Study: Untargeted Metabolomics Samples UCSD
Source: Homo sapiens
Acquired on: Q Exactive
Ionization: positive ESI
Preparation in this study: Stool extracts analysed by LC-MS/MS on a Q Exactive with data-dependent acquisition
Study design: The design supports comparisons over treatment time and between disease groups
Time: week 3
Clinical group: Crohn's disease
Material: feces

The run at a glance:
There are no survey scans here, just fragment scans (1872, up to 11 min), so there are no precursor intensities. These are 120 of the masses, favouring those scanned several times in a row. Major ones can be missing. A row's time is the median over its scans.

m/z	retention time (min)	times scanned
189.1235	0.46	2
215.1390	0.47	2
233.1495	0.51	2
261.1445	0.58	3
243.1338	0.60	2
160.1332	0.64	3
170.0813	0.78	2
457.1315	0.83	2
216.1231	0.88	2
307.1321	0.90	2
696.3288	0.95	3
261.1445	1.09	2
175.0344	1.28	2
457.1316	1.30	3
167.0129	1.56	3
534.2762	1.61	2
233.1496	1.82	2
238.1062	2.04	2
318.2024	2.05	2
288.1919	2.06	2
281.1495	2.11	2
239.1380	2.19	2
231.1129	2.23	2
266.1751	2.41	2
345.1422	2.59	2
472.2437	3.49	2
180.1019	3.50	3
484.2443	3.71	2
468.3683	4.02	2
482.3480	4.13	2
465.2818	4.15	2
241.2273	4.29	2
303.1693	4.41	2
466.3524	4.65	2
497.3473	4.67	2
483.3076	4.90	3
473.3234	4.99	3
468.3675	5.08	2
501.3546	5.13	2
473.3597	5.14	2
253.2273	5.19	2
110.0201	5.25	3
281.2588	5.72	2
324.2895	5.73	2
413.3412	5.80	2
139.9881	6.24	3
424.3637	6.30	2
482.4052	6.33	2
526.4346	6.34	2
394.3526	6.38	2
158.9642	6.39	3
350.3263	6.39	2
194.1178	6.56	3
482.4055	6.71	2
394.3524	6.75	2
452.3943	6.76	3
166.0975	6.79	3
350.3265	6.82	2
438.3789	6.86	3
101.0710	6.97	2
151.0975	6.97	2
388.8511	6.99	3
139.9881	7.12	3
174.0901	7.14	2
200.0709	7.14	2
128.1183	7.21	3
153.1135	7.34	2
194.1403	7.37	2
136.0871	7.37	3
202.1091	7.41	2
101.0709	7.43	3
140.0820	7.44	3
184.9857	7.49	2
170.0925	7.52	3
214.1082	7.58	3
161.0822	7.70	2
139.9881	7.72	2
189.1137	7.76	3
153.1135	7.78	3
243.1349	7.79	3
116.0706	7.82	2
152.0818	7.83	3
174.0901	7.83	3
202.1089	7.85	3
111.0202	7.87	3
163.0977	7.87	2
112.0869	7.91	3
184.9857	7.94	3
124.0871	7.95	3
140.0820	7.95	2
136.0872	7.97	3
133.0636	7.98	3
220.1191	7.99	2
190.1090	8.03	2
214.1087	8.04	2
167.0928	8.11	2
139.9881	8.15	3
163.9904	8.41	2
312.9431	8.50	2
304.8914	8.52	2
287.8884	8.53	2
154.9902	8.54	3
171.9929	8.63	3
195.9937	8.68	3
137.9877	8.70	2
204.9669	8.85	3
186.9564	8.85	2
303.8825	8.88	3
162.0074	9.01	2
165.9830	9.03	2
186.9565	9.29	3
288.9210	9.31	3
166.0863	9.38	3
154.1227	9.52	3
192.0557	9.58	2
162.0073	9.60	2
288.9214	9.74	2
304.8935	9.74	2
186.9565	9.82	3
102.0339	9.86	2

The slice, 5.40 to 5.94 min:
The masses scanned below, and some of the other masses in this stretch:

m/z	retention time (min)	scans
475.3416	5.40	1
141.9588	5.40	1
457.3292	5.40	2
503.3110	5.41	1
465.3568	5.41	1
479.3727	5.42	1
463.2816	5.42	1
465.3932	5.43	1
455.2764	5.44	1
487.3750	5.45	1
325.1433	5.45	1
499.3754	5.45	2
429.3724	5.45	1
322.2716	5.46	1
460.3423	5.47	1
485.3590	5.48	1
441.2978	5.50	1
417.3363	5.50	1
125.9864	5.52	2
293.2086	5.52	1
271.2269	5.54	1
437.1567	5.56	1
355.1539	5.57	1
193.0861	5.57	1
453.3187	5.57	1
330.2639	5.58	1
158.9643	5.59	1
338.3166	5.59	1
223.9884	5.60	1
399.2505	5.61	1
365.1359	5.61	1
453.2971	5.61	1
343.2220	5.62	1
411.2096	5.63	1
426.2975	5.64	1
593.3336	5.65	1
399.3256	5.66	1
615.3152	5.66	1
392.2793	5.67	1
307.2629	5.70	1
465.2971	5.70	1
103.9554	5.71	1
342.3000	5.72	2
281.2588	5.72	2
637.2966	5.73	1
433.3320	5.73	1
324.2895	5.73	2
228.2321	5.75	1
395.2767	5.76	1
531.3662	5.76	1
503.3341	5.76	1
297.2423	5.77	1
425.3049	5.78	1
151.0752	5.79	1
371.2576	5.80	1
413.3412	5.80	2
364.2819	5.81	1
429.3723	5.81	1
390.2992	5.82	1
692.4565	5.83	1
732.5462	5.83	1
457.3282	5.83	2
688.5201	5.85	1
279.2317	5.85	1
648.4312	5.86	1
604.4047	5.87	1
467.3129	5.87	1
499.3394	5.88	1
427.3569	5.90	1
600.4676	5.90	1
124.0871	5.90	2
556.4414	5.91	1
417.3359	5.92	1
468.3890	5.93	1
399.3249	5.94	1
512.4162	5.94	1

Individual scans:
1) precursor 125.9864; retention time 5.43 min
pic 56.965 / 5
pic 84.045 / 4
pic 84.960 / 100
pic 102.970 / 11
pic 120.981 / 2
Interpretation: Reads as calcium adduct ion (CaC3H4NO2+). Confidence 0.65.

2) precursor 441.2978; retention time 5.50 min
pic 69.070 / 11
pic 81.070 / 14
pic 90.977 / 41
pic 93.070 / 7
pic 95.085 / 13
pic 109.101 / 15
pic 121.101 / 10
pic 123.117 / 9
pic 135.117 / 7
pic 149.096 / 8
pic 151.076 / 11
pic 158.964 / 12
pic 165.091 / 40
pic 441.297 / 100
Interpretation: Tentative composition C26H42NaO4+. Confidence 0.51.
Structure candidates for C26H42O4 [M+Na]+, most likely first: 11'-Carboxy-alpha-chromanol, Cc1c(C)c2c(c(C)c1O)CCC(C)(CCCC(C)CCCC(C)CCC(=O)O)O2 (29%); Cc1c(C)c2c(c(C)c1OCOCO)CCC(C)(C=CCC(C)CCCC(C)C)O2 (11%); not listed (60%)
Peaks: 441.297: precursor; 165.091: C10H13O2+; 151.076: C9H11O2+; 149.096: C10H13O+; 135.117: C10H15+; 123.117: C9H15+; 121.101: C9H13+; 109.101: C8H13+; 95.085: C7H11+; 93.070: C7H9+; 81.070: C6H9+; 69.070: C5H9+

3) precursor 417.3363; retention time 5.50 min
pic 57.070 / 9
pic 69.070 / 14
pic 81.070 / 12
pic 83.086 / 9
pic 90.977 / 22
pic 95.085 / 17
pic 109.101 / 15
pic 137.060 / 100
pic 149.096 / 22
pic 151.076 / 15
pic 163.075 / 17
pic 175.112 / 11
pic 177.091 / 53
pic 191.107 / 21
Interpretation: The ion is C27H45O3+. Confidence 1.00. Likely class: Prenol lipids.
Peaks: 191.107: C12H15O2+; 177.091: C11H13O2+; 175.112: C12H15O+; 163.075: C10H11O2+; 151.076: C9H11O2+; 149.096: C10H13O+; 137.060: C8H9O2+; 109.101: C8H13+; 95.085: C7H11+; 83.086: C6H11+; 81.070: C6H9+; 69.070: C5H9+; 57.070: C4H9+

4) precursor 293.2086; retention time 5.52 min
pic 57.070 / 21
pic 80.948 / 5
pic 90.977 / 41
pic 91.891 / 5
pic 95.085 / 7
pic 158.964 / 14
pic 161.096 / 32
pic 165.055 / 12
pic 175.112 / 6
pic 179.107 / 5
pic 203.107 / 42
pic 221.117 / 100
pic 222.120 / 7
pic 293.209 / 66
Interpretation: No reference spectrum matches. No formula scored well. Small ions: 95.085 C7H11+, 57.070 C4H9+.

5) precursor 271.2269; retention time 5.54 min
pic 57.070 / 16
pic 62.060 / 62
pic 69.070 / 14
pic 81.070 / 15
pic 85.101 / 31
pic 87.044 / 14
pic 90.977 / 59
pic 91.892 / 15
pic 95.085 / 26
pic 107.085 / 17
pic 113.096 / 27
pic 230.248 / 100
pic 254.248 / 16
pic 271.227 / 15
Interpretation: The ion is C16H31O3+. A better scan would help confirm this. Some main peaks are unassigned, so the spectrum may be mixed.

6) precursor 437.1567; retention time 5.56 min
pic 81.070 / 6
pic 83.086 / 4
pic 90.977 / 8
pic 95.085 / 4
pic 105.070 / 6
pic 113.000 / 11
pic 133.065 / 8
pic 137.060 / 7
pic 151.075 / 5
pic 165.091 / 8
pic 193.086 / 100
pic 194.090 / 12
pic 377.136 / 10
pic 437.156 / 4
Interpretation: Tentatively C=CCc1cc(OC)c(OC(C)C(OC(C)=O)c2ccc3c(c2)OCO3)c(OC)c1 (C23H26O7, [M+Na]+). Confidence 0.68. Likely class: Benzene and substituted derivatives.
Structure candidates for C23H26O7 [M+Na]+, most likely first: C=CCc1cc(OC)c(OC(C)C(OC(C)=O)c2ccc3c(c2)OCO3)c(OC)c1 (68%); not listed (32%)
Peaks: 437.156: precursor; 377.136: C21H22NaO5+; 193.086: C11H13O3+; 165.091: C10H13O2+; 151.075: C9H11O2+; 137.060: C8H9O2+; 133.065: C9H9O+; 105.070: C8H9+; 81.070: C6H9+

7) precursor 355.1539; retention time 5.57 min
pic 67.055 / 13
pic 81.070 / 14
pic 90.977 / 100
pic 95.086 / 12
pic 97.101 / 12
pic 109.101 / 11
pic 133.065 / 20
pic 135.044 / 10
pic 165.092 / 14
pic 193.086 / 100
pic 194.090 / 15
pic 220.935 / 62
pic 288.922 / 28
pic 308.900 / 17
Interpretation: Tentative composition C21H23O5+. Some main peaks are unassigned, so the spectrum may be mixed.

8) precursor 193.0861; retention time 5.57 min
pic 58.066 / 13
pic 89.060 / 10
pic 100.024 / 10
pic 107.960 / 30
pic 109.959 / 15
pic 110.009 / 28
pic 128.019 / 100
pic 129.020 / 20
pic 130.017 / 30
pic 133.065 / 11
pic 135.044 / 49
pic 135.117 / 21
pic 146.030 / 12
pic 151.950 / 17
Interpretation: Tentative composition C11H13O3+. Some main peaks are unassigned, so the spectrum may be mixed.

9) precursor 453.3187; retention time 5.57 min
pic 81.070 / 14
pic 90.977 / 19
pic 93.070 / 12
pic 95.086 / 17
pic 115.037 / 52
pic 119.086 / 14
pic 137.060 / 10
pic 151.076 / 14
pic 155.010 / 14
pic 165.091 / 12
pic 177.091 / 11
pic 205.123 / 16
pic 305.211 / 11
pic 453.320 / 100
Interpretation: Tentative composition C24H46NaO6+. Confidence 0.68.
Peaks: 453.320: precursor; 205.123: C13H17O2+; 177.091: C11H13O2+; 165.091: C10H13O2+; 151.076: C9H11O2+; 137.060: C8H9O2+; 119.086: C9H11+; 115.037: C3H8NaO3+; 95.086: C7H11+; 93.070: C7H9+; 81.070: C6H9+

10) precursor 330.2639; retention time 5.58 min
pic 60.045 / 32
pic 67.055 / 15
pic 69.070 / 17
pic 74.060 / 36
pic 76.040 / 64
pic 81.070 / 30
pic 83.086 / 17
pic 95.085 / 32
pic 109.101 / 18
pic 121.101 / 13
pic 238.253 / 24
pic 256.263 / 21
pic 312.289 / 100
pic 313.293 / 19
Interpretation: The ion is C18H36NO4+. Confidence 1.00. Likely class: Carboxylic acids and derivatives.
Peaks: 256.263: C16H34NO+; 238.253: C16H32N+; 121.101: C9H13+; 109.101: C8H13+; 95.085: C7H11+; 83.086: C6H11+; 81.070: C6H9+; 76.040: C2H6NO2+; 74.060: C3H8NO+; 69.070: C5H9+; 67.055: C5H7+; 60.045: C2H6NO+

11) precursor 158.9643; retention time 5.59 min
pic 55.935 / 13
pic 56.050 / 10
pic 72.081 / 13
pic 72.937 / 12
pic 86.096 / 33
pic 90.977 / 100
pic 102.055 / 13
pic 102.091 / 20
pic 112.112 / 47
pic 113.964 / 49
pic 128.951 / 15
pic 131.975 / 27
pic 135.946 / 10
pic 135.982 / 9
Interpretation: Likely salt cluster ion. Confidence 0.80.

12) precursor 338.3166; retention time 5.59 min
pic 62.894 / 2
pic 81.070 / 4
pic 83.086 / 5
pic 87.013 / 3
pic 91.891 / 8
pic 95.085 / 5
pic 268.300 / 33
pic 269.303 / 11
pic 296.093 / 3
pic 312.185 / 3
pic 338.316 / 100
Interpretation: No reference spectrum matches. No formula scored well. Small ions: 95.085 C7H11+, 83.086 C6H11+, 81.070 C6H9+.

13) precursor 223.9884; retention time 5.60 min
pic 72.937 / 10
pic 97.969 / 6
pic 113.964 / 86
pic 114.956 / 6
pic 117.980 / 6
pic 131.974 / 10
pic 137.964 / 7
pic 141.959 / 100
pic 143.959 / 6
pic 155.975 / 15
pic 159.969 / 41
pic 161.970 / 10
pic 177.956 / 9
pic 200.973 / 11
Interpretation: Likely inorganic or metal-containing ion. Confidence 0.80.

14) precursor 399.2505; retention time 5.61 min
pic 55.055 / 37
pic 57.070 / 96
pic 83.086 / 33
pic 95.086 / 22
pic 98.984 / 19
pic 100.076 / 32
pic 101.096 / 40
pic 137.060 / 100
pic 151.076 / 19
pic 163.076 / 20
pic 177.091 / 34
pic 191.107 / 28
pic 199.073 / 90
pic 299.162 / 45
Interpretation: Tentatively Tri(butoxyethyl)phosphate, CCCCOCCOP(=O)(OCCOCCCC)OCCOCCCC (C18H39O7P, [M+H]+). Confidence 0.58. Likely class: Organic phosphoric acids and derivatives.
Structure candidates for C18H39O7P [M+H]+, most likely first: Tri(butoxyethyl)phosphate, CCCCOCCOP(=O)(OCCOCCCC)OCCOCCCC (58%); tris[2-(2-methylpropoxy)ethyl] phosphate, CC(C)COCCOP(=O)(OCCOCC(C)C)OCCOCC(C)C (4%); not listed (38%)
Peaks: 299.162: C12H28O6P+; 199.073: C6H16O5P+; 191.107: C12H15O2+; 177.091: C11H13O2+; 163.076: C10H11O2+; 151.076: C9H11O2+; 137.060: C8H9O2+; 101.096: C6H13O+; 98.984: H4O4P+; 95.086: C7H11+; 83.086: C6H11+; 57.070: C4H9+; 55.055: C4H7+

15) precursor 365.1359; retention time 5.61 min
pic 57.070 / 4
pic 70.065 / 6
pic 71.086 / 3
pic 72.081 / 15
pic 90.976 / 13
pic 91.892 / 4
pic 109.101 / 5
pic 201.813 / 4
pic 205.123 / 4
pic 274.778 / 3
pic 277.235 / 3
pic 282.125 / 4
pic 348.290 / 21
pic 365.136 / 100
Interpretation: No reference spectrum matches. No formula scored well. Small ions: 109.101 C8H13+, 72.081 C4H10N+, 71.086 C5H11+, 70.065 C4H8N+, 57.070 C4H9+.

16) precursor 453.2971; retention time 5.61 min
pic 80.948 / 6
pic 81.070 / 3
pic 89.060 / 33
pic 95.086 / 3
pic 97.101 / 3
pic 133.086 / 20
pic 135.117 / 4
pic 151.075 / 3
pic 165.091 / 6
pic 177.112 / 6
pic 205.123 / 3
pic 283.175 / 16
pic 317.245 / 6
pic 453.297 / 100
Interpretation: Tentative composition C27H42NaO4+. Another ion of the same compound would help confirm this. Confidence 0.69.
Peaks: 453.297: precursor; 317.245: C19H34NaO2+; 205.123: C13H17O2+; 165.091: C10H13O2+; 151.075: C9H11O2+; 135.117: C10H15+; 97.101: C7H13+; 95.086: C7H11+; 81.070: C6H9+

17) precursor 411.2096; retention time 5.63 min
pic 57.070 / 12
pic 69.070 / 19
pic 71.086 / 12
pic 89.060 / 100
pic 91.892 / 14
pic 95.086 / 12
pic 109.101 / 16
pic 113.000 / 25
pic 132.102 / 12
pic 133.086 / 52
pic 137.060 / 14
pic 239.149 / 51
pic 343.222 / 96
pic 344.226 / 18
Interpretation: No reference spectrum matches. No formula scored well. Small ions: 137.060 C8H9O2+, 133.086 C6H13O3+, 132.102 C6H14NO2+, 109.101 C8H13+, 95.086 C7H11+, 89.060 C4H9O2+, 71.086 C5H11+, 69.070 C5H9+, 57.070 C4H9+.

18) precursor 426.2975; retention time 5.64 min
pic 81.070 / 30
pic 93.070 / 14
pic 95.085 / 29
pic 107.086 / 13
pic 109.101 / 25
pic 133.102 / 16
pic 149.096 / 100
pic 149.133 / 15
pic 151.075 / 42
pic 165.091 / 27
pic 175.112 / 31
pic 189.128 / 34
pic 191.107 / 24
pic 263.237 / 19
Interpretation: Tentative composition C20H45NO6P+. Another ion of the same compound would help confirm this. Confidence 0.65.
Peaks: 263.237: C18H31O+; 191.107: C12H15O2+; 189.128: C13H17O+; 175.112: C12H15O+; 165.091: C10H13O2+; 151.075: C9H11O2+; 149.133: C11H17+; 149.096: C10H13O+; 133.102: C10H13+; 109.101: C8H13+; 107.086: C8H11+; 95.085: C7H11+; 93.070: C7H9+; 81.070: C6H9+

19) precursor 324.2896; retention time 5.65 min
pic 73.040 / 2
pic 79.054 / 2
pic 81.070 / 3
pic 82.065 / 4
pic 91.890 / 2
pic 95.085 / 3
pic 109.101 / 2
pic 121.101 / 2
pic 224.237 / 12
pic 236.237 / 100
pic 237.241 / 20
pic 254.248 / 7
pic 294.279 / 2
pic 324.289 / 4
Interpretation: Probably Cer 20:1;O2, C20H39NO3, as [M+H-H2O]+. Confidence 0.77.
Peaks: 324.289: precursor; 254.248: C16H32NO+; 236.237: C16H30N+; 224.237: C15H30N+; 82.065: C5H8N+

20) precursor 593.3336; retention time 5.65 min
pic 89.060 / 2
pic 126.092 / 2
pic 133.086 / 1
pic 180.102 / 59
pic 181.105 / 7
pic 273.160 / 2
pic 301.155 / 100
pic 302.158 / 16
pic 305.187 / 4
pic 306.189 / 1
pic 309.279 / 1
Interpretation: The ion is C33H45N4O6+. Confidence 1.00. Likely class: Tetrapyrroles and derivatives.
Peaks: 305.187: C17H25N2O3+; 301.155: C17H21N2O3+; 180.102: C10H14NO2+

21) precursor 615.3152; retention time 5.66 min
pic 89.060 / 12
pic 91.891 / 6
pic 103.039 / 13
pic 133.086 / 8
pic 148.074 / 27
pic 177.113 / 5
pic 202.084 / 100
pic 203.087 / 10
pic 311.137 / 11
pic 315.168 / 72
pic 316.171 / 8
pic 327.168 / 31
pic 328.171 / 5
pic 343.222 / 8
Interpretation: Likely formula C33H44N4O6 ([M+Na]+, ion C33H44N4NaO6+). Confidence 0.94. Likely class: Tetrapyrroles and derivatives.
Structure candidates for C33H44N4O6 [M+Na]+, most likely first: C=CC1=C(C)C(Cc2[nH]c(CC3=C(CCC(=O)O)C(C)C(=CC4NC(=O)C(C)C4CC)N3)c(CCC(=O)O)c2C)NC1=O (14%); not listed (86%)
Peaks: 343.222: C17H31N2O5+; 327.168: C17H24N2NaO3+; 315.168: C16H24N2NaO3+; 311.137: C16H20N2NaO3+; 202.084: C10H13NNaO2+; 148.074: C7H11NNaO+; 103.039: C4H7O3+

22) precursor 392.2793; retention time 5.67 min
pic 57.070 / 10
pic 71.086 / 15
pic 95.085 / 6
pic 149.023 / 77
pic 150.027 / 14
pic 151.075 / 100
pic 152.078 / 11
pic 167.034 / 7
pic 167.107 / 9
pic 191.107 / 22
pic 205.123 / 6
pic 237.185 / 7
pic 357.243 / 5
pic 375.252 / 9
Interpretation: The ion is C23H38NO4+. Confidence 0.99.
Peaks: 357.243: C23H33O3+; 237.185: C15H25O2+; 205.123: C13H17O2+; 191.107: C12H15O2+; 167.107: C10H15O2+; 167.034: C8H7O4+; 151.075: C9H11O2+; 149.023: C8H5O3+; 95.085: C7H11+; 71.086: C5H11+; 57.070: C4H9+

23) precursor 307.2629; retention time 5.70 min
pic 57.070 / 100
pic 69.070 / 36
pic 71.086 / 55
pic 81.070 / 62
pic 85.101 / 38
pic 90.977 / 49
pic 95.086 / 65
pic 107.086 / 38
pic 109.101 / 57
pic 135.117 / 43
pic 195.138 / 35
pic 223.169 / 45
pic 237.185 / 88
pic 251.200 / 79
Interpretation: The ion is C20H35O2+. Confidence 1.00.
Peaks: 251.200: C16H27O2+; 237.185: C15H25O2+; 223.169: C14H23O2+; 195.138: C12H19O2+; 135.117: C10H15+; 109.101: C8H13+; 107.086: C8H11+; 95.086: C7H11+; 85.101: C6H13+; 81.070: C6H9+; 71.086: C5H11+; 69.070: C5H9+; 57.070: C4H9+

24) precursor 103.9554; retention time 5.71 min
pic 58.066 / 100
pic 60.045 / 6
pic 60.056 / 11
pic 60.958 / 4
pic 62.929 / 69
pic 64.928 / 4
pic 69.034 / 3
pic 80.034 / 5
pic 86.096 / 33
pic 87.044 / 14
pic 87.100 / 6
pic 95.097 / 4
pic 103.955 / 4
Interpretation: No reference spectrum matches. No formula scored well.

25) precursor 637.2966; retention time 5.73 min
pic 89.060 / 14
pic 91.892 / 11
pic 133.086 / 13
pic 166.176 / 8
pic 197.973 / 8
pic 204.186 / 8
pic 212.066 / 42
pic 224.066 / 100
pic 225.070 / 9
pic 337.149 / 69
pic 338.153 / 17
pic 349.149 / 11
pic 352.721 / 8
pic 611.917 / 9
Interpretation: Comes out with scan 21, and the two masses fit one molecule, C33H44N4O6, as [M+Na]+ there and [M+2Na-H]+ here. Going by this scan only: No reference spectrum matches. No formula scored well. Small ions: 133.086 C6H13O3+, 89.060 C4H9O2+.

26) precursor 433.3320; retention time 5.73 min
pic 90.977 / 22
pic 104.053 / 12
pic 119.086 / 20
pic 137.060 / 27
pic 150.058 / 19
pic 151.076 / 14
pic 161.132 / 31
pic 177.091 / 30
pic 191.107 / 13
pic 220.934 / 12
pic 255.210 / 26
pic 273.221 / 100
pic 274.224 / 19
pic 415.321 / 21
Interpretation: Likely formula C27H44O4 ([M+H]+, ion C27H45O4+). Confidence 0.92.
Peaks: 415.321: C27H43O3+; 273.221: C19H29O+; 255.210: C19H27+; 191.107: C12H15O2+; 177.091: C11H13O2+; 161.132: C12H17+; 151.076: C9H11O2+; 137.060: C8H9O2+; 119.086: C9H11+

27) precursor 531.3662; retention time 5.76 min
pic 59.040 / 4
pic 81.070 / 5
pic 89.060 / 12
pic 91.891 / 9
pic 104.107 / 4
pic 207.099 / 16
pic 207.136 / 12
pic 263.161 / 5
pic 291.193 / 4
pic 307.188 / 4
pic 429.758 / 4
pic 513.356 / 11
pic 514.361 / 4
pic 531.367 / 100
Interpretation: Likely formula C30H52O6 ([M+Na]+, ion C30H52NaO6+). Confidence 0.72.
Structure candidates for C30H52O6 [M+Na]+, most likely first: 2alpha,3beta,12alpha,21,24(R),25-Hexahydroxylanost-8-ene, CC(C)(O)C(O)CCC(CO)C1CCC2(C)C3=C(CC(O)C12C)C1(C)CC(O)C(O)C(C)(C)C1CC3 (32%); not listed (68%)
Peaks: 531.367: precursor; 513.356: C30H50NaO5+; 307.188: C16H28NaO4+; 291.193: C16H28NaO3+; 263.161: C14H24NaO3+; 207.136: C11H20NaO2+; 207.099: C10H16NaO3+; 81.070: C6H9+

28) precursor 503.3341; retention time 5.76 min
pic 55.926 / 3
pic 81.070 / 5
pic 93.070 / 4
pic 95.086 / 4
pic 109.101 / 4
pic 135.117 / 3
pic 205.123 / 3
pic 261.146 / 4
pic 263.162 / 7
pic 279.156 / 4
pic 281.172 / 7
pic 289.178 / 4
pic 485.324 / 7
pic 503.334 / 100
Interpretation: Tentative composition C28H48NaO6+. Confidence 0.82.
Peaks: 503.334: precursor; 485.324: C28H46NaO5+; 289.178: C16H26NaO3+; 281.172: C14H26NaO4+; 279.156: C14H24NaO4+; 263.162: C14H24NaO3+; 261.146: C14H22NaO3+; 205.123: C13H17O2+; 135.117: C10H15+; 109.101: C8H13+; 95.086: C7H11+; 93.070: C7H9+; 81.070: C6H9+

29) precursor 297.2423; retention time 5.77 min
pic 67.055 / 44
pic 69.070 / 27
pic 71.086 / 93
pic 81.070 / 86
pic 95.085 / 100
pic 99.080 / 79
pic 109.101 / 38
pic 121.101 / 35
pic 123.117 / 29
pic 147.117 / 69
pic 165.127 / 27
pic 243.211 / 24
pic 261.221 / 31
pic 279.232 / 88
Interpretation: The ion is C18H33O3+. Confidence 1.00.
Peaks: 279.232: C18H31O2+; 261.221: C18H29O+; 243.211: C18H27+; 165.127: C11H17O+; 147.117: C11H15+; 123.117: C9H15+; 121.101: C9H13+; 109.101: C8H13+; 99.080: C6H11O+; 95.085: C7H11+; 81.070: C6H9+; 71.086: C5H11+; 69.070: C5H9+; 67.055: C5H7+

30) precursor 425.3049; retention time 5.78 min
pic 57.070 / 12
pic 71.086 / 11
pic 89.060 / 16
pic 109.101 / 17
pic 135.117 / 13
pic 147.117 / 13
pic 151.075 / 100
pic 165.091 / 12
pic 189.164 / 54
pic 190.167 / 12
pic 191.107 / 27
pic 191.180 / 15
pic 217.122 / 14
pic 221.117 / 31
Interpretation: Tentative composition C28H41O3+. Confidence 0.78.
Peaks: 221.117: C13H17O3+; 217.122: C14H17O2+; 191.180: C14H23+; 191.107: C12H15O2+; 189.164: C14H21+; 165.091: C10H13O2+; 151.075: C9H11O2+; 147.117: C11H15+; 135.117: C10H15+; 109.101: C8H13+; 71.086: C5H11+; 57.070: C4H9+

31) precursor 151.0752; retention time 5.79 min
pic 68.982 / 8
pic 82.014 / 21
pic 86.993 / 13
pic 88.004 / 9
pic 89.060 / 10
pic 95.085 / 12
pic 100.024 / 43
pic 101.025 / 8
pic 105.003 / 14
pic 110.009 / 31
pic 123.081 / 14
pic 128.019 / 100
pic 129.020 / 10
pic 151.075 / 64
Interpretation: Tentative composition C9H11O2+. May be an in-source fragment. Some main peaks are unassigned, so the spectrum may be mixed.

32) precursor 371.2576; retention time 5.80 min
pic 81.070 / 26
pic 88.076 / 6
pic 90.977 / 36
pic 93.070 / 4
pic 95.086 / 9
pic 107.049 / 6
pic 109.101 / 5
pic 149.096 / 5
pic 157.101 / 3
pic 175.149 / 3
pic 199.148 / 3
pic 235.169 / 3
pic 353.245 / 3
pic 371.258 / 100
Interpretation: Tentative composition C24H35O3+. Confidence 0.74.
Structure candidates, most likely first: 3-oxochola-4,6-dien-24-oate, CC(CCC(=O)O)C1CCC2C3C=CC4=CC(=O)CCC4(C)C3CCC12C as [M+H]+ (13%); CC(CCC(=O)O)C1CCC2C3C(=O)C=C4C=CCCC4(C)C3CCC12C as [M+H]+ (in silico) (6%); CC12CCC(O)CC1=CC(=O)C1C2CCC2(C)C1CC(O)C2C1=CCCC1 as [M+H]+ (4%); 3beta-Hydroxy-7-oxochol-5-en-24-oic Acid, CC(CCC(=O)O)C1CCC2C3C(=O)C=C4CC(O)CCC4(C)C3CCC12C as [M+H-H2O]+ (4%); not listed (73%)
Peaks: 371.258: precursor; 235.169: C15H23O2+; 199.148: C15H19+; 175.149: C13H19+; 157.101: C12H13+; 149.096: C10H13O+; 109.101: C8H13+; 107.049: C7H7O+; 95.086: C7H11+; 93.070: C7H9+; 81.070: C6H9+

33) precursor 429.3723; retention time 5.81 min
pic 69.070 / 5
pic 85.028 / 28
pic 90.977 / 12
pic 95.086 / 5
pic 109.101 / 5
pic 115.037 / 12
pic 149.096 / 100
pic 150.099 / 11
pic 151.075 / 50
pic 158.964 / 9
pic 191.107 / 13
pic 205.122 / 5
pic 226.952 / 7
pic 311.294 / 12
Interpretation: The ion is C29H49O2+. Confidence 0.99.
Structure candidates for C29H48O2 [M+H]+, most likely first: CC(=CCCC1(C)CCc2c(C)c(O)c(C)c(C)c2O1)CCCC(C)CCCC(C)C (31%); CCC(C)=CCCC(C)CCCC(C)CCCC1(C)CCc2cc(O)c(C)c(C)c2O1 (4%); Cc1c(C)c2c(c(C)c1O)CCC(C)(CCCC(C)CCCC(C)CCC1CC1C)O2 (3%); not listed (62%)
Peaks: 311.294: C20H39O2+; 205.122: C13H17O2+; 191.107: C12H15O2+; 151.075: C9H11O2+; 149.096: C10H13O+; 109.101: C8H13+; 95.086: C7H11+; 85.028: C4H5O2+; 69.070: C5H9+

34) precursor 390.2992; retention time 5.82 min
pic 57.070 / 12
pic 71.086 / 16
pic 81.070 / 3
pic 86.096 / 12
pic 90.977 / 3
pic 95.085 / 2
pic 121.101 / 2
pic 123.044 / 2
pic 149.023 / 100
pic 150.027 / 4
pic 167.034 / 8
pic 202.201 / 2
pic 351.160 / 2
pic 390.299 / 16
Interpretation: Tentative composition C24H40NO3+. Confidence 0.52. Likely class: Benzene and substituted derivatives.
Peaks: 390.299: precursor; 149.023: C8H5O3+; 86.096: C5H12N+; 71.086: C5H11+; 57.070: C4H9+

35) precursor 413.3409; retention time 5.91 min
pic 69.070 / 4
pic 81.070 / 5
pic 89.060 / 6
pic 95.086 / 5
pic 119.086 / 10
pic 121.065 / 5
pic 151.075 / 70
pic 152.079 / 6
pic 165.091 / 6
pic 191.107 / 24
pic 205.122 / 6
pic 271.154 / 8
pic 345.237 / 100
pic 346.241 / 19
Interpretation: Likely formula C28H44O2 ([M+H]+, ion C28H45O2+). Some main peaks are unassigned, so the spectrum may be mixed.

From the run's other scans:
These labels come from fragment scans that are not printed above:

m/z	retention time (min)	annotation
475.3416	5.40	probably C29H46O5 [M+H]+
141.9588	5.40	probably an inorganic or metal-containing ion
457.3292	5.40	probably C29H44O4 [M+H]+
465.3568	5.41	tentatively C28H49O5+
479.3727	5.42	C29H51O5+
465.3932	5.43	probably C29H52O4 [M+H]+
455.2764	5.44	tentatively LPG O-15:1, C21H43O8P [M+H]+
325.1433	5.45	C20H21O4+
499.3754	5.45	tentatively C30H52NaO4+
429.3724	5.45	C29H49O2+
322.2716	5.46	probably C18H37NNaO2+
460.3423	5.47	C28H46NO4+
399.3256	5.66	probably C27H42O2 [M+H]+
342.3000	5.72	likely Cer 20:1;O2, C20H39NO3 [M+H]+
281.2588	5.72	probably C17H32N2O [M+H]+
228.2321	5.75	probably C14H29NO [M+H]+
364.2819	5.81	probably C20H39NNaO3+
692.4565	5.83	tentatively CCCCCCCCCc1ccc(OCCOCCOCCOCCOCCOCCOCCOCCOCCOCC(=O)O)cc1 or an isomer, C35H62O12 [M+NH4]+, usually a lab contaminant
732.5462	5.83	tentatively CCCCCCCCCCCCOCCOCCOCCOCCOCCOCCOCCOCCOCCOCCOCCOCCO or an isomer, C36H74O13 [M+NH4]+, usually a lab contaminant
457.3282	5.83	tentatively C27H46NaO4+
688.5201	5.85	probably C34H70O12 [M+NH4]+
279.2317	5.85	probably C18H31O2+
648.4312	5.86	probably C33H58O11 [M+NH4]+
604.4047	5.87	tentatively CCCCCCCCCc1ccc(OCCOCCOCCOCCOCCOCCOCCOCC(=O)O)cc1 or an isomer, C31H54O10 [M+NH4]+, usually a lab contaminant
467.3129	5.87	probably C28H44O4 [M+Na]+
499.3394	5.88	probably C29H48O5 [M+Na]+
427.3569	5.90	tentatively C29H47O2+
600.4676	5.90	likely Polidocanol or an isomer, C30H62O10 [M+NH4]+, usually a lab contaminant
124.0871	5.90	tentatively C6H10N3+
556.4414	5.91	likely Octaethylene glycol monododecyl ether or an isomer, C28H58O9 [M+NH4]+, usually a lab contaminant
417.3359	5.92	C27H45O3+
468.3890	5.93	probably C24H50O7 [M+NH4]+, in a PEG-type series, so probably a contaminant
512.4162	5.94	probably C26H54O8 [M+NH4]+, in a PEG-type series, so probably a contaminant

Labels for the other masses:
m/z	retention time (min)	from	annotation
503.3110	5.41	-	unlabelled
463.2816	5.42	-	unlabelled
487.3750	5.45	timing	probably [M+Na]+ of the molecule that gives 465.3932 (C29H52O4)
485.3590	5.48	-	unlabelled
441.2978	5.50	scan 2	tentatively C26H42NaO4+
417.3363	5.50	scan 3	C27H45O3+
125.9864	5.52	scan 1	probably a calcium adduct ion
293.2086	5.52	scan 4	unlabelled
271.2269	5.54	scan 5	probably C16H31O3+ (the spectrum may be mixed)
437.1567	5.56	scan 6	tentatively C=CCc1cc(OC)c(OC(C)C(OC(C)=O)c2ccc3c(c2)OCO3)c(OC)c1, C23H26O7 [M+Na]+
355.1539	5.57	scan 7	tentatively C21H23O5+ (the spectrum may be mixed)
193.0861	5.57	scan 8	tentatively C11H13O3+ (the spectrum may be mixed)
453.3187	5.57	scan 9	tentatively C24H46NaO6+
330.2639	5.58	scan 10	C18H36NO4+
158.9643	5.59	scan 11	probably a salt cluster ion
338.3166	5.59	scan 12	unlabelled
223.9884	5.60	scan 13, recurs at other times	probably an inorganic or metal-containing ion (perhaps background, or a peak's tail)
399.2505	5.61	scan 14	tentatively Tri(butoxyethyl)phosphate, C18H39O7P [M+H]+, usually a lab contaminant
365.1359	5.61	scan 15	unlabelled
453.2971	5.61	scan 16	tentatively C27H42NaO4+
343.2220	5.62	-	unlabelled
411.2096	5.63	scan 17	unlabelled
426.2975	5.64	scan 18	tentatively C20H45NO6P+
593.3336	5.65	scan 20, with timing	probably [M+H]+ of the molecule that gives 615.3152 (C33H44N4O6)
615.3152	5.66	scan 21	probably C33H44N4O6 [M+Na]+
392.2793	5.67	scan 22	C23H38NO4+
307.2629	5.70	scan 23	C20H35O2+
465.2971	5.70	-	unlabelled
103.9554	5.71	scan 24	unlabelled
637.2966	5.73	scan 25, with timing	probably [M+2Na-H]+ of the molecule that gives 615.3152 (C33H44N4O6)
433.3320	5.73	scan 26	probably C27H44O4 [M+H]+
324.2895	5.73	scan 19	likely Cer 20:1;O2, C20H39NO3 [M+H-H2O]+
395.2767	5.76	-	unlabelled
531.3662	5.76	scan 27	probably C30H52O6 [M+Na]+
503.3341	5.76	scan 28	tentatively C28H48NaO6+
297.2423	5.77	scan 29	C18H33O3+
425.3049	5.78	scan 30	tentatively C28H41O3+
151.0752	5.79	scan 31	tentatively C9H11O2+ (the spectrum may be mixed)
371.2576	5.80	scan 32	tentatively C24H35O3+
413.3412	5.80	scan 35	probably C28H44O2 [M+H]+ (the spectrum may be mixed)
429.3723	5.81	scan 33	C29H49O2+
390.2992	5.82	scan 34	tentatively C24H40NO3+
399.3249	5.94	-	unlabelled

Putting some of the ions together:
- At 5.43 min, 2 masses probably come from one molecule, C29H52O4: 465.3932 [M+H]+ and 487.3750 [M+Na]+.
- At 5.66 min, 3 masses probably come from one molecule, C33H44N4O6: 615.3152 [M+Na]+, 593.3336 [M+H]+ and 637.2966 [M+2Na-H]+.